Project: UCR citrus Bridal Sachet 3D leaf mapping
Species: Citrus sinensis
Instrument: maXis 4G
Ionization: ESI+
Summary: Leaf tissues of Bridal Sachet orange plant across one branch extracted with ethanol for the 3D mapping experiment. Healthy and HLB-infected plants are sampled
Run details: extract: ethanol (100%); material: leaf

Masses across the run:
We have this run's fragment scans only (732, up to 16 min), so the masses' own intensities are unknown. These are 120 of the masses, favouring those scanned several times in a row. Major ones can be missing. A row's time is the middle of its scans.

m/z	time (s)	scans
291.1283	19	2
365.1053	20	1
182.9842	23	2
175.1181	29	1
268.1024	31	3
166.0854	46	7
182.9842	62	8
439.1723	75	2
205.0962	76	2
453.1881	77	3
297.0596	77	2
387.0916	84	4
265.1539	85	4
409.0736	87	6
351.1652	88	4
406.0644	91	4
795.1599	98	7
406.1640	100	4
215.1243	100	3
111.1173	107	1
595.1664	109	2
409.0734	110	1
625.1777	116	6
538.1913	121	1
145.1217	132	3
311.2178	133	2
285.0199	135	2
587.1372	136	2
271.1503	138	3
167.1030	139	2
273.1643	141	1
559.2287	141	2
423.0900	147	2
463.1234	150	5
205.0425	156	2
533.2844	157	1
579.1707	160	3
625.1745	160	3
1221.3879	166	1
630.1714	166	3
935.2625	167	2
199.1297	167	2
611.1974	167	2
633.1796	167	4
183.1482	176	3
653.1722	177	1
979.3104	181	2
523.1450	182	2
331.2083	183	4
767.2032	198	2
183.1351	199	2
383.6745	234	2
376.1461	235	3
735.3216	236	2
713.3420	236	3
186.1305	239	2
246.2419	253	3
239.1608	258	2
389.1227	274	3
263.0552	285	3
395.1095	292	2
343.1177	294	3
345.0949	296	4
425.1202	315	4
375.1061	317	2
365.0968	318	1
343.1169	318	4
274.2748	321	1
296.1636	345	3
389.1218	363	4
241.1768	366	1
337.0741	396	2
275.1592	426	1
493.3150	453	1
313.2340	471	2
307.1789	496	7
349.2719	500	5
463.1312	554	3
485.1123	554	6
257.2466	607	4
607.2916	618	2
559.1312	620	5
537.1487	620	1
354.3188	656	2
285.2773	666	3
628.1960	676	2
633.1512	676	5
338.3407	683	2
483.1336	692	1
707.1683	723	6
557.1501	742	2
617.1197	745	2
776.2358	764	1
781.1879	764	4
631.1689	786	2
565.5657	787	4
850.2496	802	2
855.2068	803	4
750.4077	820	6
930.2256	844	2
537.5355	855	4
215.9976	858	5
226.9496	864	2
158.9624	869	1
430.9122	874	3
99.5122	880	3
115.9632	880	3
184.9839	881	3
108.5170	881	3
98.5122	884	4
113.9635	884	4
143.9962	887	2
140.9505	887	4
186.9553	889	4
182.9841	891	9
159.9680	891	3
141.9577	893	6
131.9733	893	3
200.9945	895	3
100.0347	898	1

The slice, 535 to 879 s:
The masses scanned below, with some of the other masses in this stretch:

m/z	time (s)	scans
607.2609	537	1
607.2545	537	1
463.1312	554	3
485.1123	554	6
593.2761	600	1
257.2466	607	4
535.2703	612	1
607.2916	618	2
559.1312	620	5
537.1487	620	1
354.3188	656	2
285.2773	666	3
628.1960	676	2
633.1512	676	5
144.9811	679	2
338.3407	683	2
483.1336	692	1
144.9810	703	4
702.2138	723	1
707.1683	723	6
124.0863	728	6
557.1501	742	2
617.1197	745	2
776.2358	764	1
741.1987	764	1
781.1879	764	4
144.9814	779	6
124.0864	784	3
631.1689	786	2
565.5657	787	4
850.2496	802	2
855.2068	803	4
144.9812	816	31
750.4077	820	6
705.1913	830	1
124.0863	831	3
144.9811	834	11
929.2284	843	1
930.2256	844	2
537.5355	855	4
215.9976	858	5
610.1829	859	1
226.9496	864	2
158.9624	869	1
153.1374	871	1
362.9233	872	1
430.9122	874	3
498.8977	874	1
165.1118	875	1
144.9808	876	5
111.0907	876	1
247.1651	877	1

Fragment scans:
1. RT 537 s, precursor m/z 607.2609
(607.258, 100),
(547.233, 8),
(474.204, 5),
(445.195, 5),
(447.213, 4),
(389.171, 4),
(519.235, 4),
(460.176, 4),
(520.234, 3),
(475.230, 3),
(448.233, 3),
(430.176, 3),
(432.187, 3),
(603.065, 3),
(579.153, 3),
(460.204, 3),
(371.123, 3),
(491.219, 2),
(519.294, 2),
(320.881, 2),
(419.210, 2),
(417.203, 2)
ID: Best ion formula, uncertain: C35H35N4O6+. This scan alone may not settle the call.

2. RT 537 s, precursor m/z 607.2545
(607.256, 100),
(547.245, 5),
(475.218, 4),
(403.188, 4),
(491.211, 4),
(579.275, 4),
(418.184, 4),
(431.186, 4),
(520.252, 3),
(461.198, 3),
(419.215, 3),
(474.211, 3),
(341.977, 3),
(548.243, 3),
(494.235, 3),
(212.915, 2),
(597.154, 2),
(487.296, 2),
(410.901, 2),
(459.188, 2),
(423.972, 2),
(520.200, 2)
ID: Mass differences fit C6H10O4 to 461.198. Best ion formula, uncertain: C35H35N4O6+. This scan alone may not settle the call.

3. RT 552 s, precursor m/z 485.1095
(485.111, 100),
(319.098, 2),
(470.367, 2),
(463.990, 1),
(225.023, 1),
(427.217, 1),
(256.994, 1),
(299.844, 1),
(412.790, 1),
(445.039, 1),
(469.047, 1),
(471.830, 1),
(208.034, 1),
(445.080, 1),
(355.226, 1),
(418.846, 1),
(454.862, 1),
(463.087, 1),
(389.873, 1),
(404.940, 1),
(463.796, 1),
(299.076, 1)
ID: Ion formula C23H21F3N2NaO3S+; adduct and structure open. Another ion of the same compound would help confirm this.

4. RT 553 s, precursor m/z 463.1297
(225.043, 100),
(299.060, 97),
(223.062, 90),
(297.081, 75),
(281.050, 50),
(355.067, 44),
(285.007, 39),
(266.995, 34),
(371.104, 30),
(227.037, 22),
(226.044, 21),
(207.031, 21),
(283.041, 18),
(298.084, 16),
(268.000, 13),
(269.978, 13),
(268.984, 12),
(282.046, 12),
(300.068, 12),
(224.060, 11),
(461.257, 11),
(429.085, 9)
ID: No confident formula. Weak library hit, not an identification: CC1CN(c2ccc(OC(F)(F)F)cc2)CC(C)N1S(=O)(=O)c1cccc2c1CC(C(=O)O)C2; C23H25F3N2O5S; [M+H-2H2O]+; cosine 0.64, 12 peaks.

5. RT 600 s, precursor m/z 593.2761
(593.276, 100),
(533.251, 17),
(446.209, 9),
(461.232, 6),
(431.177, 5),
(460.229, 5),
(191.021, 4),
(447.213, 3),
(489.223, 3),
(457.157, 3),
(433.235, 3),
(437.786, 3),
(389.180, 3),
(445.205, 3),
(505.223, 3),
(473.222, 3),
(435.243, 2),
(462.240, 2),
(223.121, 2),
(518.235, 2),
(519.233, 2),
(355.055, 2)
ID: Mass differences fit C2H4O2 to 533.251, C5H8O4 to 461.232. Best ion formula, uncertain: C35H37N4O5+.

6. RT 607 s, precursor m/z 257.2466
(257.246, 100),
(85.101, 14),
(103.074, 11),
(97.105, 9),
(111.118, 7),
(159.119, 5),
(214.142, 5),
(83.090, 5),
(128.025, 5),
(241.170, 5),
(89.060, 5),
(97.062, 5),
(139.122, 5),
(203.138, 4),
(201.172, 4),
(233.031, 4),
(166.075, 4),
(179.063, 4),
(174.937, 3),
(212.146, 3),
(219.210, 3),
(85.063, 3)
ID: Best ion formula, uncertain: C16H33O2+.

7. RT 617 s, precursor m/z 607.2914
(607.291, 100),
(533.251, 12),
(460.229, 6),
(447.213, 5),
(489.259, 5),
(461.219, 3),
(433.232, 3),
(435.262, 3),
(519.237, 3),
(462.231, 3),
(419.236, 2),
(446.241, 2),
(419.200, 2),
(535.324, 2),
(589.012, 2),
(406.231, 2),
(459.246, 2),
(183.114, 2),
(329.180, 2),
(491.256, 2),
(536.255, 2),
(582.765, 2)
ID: Likely formula C36H38N4O5 ([M+H]+, ion C36H39N4O5+). Class: Tetrapyrroles and derivatives. This scan alone may not settle the call.

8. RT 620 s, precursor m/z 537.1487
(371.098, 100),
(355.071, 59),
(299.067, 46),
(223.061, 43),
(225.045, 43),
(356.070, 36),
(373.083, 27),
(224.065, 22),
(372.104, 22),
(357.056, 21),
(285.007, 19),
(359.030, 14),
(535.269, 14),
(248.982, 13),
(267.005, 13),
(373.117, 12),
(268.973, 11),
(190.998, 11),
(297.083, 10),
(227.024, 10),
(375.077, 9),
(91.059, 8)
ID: Likely siloxane background ion.

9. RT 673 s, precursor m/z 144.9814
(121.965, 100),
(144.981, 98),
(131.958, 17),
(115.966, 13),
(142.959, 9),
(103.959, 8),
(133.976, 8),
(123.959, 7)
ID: Likely inorganic or metal-containing ion.

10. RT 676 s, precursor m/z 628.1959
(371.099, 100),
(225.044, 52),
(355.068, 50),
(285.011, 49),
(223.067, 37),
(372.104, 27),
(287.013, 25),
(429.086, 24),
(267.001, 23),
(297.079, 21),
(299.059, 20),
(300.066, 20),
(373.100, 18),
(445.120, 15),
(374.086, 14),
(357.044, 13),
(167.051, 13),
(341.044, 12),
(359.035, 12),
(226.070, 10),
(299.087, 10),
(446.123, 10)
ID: Likely siloxane background ion.

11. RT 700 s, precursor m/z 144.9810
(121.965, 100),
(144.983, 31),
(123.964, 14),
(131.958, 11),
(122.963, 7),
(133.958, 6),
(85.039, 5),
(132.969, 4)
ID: Best ion formula, uncertain: C2H7ClO3P+. This scan alone may not settle the call. Some main peaks are unassigned, so the spectrum may be mixed.

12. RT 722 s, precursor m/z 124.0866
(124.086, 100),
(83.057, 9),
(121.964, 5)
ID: Best ion formula, uncertain: C6H10N3+. This scan alone may not settle the call.

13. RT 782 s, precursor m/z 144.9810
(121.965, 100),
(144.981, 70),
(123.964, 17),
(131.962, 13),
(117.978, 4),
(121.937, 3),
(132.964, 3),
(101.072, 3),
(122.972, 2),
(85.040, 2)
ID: Likely inorganic or metal-containing ion.

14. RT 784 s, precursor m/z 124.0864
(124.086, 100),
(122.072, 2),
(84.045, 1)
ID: Ion formula C6H10N3+; adduct and structure open. This scan alone may not settle the call.

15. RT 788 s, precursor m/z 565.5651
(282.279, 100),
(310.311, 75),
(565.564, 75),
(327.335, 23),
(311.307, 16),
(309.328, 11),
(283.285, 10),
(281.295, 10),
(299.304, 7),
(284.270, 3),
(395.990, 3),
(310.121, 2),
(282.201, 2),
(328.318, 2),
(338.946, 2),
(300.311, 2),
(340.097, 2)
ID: [M+H]+ of C36H72N2O2; probably N-[2-(hexadecanoylamino)ethyl]octadecanamide, CCCCCCCCCCCCCCCCCC(=O)NCCNC(=O)CCCCCCCCCCCCCCC or a near isomer. Class: Fatty Acyls.

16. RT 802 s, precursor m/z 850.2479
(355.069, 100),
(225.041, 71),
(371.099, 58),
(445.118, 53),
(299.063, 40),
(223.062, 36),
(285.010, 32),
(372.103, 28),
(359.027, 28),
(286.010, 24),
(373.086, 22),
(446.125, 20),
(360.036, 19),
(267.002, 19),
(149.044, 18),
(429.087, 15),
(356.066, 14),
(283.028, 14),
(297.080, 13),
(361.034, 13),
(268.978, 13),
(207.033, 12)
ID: Likely siloxane background ion. This scan alone may not settle the call.

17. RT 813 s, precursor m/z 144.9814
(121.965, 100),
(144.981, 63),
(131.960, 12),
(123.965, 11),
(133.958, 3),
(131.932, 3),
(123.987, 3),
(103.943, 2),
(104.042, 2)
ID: Likely inorganic or metal-containing ion.

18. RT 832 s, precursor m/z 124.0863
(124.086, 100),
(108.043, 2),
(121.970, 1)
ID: Best ion formula, uncertain: C6H10N3+. This scan alone may not settle the call.

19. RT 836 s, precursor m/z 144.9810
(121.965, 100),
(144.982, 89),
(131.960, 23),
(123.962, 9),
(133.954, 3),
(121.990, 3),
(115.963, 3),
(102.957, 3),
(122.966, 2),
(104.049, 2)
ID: Likely inorganic or metal-containing ion.

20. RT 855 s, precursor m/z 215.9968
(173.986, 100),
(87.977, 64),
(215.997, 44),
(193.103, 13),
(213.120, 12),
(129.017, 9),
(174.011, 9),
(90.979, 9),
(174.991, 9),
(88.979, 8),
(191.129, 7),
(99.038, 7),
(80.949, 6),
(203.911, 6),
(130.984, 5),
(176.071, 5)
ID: Likely inorganic or metal-containing ion. This scan alone may not settle the call.

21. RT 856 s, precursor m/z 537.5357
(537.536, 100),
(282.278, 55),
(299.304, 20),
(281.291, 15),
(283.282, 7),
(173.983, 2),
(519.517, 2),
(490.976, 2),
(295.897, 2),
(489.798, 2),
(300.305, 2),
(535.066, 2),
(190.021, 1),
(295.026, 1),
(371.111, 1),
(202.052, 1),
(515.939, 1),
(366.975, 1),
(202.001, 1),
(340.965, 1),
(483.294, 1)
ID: Tentatively N-[2-(hexadecanoylamino)ethyl]hexadecanamide, CCCCCCCCCCCCCCCC(=O)NCCNC(=O)CCCCCCCCCCCCCCC or a related isomer (C34H68N2O2, [M+H]+). Class: Fatty Acyls. This scan alone may not settle the call.

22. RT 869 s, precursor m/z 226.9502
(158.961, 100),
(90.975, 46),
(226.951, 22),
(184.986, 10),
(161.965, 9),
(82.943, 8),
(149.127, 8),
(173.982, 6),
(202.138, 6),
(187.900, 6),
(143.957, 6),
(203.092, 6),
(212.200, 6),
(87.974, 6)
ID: Likely salt cluster ion.

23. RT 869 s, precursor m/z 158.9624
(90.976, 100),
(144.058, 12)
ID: Likely salt cluster ion. This scan alone may not settle the call.

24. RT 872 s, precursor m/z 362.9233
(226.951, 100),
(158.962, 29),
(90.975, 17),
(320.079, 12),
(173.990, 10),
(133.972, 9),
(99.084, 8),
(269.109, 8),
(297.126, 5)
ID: Likely salt cluster ion.

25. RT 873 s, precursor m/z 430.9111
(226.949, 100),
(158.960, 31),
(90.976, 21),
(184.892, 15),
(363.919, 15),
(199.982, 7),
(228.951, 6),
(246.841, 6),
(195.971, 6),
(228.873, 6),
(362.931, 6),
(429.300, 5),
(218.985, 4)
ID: Likely salt cluster ion.

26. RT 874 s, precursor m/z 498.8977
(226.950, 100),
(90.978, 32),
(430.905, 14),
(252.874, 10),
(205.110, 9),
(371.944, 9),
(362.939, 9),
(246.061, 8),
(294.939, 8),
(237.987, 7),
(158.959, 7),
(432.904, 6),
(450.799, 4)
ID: Likely salt cluster ion.

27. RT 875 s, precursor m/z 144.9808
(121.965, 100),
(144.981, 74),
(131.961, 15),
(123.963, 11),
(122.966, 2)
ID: Likely inorganic or metal-containing ion.

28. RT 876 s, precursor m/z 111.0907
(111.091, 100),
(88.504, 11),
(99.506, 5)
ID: Best ion formula, uncertain: C6H11N2+. This scan alone may not settle the call.

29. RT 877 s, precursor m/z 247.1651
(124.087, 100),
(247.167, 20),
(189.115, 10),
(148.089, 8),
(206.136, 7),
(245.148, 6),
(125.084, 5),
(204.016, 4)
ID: Ion formula C12H19N6+; adduct and structure open. This scan alone may not settle the call.

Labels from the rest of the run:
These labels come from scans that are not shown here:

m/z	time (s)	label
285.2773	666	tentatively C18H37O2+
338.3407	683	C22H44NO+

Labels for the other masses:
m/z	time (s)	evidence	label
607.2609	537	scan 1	tentatively C35H35N4O6+
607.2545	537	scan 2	tentatively C35H35N4O6+
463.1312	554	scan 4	no label
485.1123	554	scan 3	probably C23H21F3N2NaO3S+
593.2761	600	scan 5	tentatively C35H37N4O5+
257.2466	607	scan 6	tentatively C16H33O2+
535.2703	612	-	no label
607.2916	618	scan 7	probably C36H38N4O5 [M+H]+
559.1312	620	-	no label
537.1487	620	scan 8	probably a siloxane background ion
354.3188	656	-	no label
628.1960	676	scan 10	probably a siloxane background ion
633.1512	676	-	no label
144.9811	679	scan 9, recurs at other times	probably an inorganic or metal-containing ion (perhaps background, or a peak's tail)
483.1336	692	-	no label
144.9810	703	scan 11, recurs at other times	tentatively C2H7ClO3P+ (the spectrum may be mixed) (perhaps background, or a peak's tail)
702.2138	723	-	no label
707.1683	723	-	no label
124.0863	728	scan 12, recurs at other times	tentatively C6H10N3+ (perhaps background, or a peak's tail)
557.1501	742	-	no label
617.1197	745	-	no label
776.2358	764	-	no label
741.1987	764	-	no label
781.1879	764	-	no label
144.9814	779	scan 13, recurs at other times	probably an inorganic or metal-containing ion (perhaps background, or a peak's tail)
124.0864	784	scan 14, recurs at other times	probably C6H10N3+ (perhaps background, or a peak's tail)
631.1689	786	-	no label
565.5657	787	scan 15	likely N-[2-(hexadecanoylamino)ethyl]octadecanamide or an isomer, C36H72N2O2 [M+H]+, usually a lab contaminant
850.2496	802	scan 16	probably a siloxane background ion
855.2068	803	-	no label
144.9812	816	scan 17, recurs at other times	probably an inorganic or metal-containing ion (perhaps background, or a peak's tail)
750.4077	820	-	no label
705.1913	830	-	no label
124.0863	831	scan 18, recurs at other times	tentatively C6H10N3+ (perhaps background, or a peak's tail)
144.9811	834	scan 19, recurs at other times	probably an inorganic or metal-containing ion (perhaps background, or a peak's tail)
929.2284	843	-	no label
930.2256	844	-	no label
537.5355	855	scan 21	tentatively N-[2-(hexadecanoylamino)ethyl]hexadecanamide or an isomer, C34H68N2O2 [M+H]+, usually a lab contaminant
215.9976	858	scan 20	probably an inorganic or metal-containing ion
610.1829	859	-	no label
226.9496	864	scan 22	probably a salt cluster ion
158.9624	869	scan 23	probably a salt cluster ion
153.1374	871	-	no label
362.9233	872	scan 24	probably a salt cluster ion
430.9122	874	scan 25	probably a salt cluster ion
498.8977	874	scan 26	probably a salt cluster ion
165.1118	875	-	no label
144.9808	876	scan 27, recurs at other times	probably an inorganic or metal-containing ion (perhaps background, or a peak's tail)
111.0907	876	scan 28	tentatively C6H11N2+
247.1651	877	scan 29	probably C12H19N6+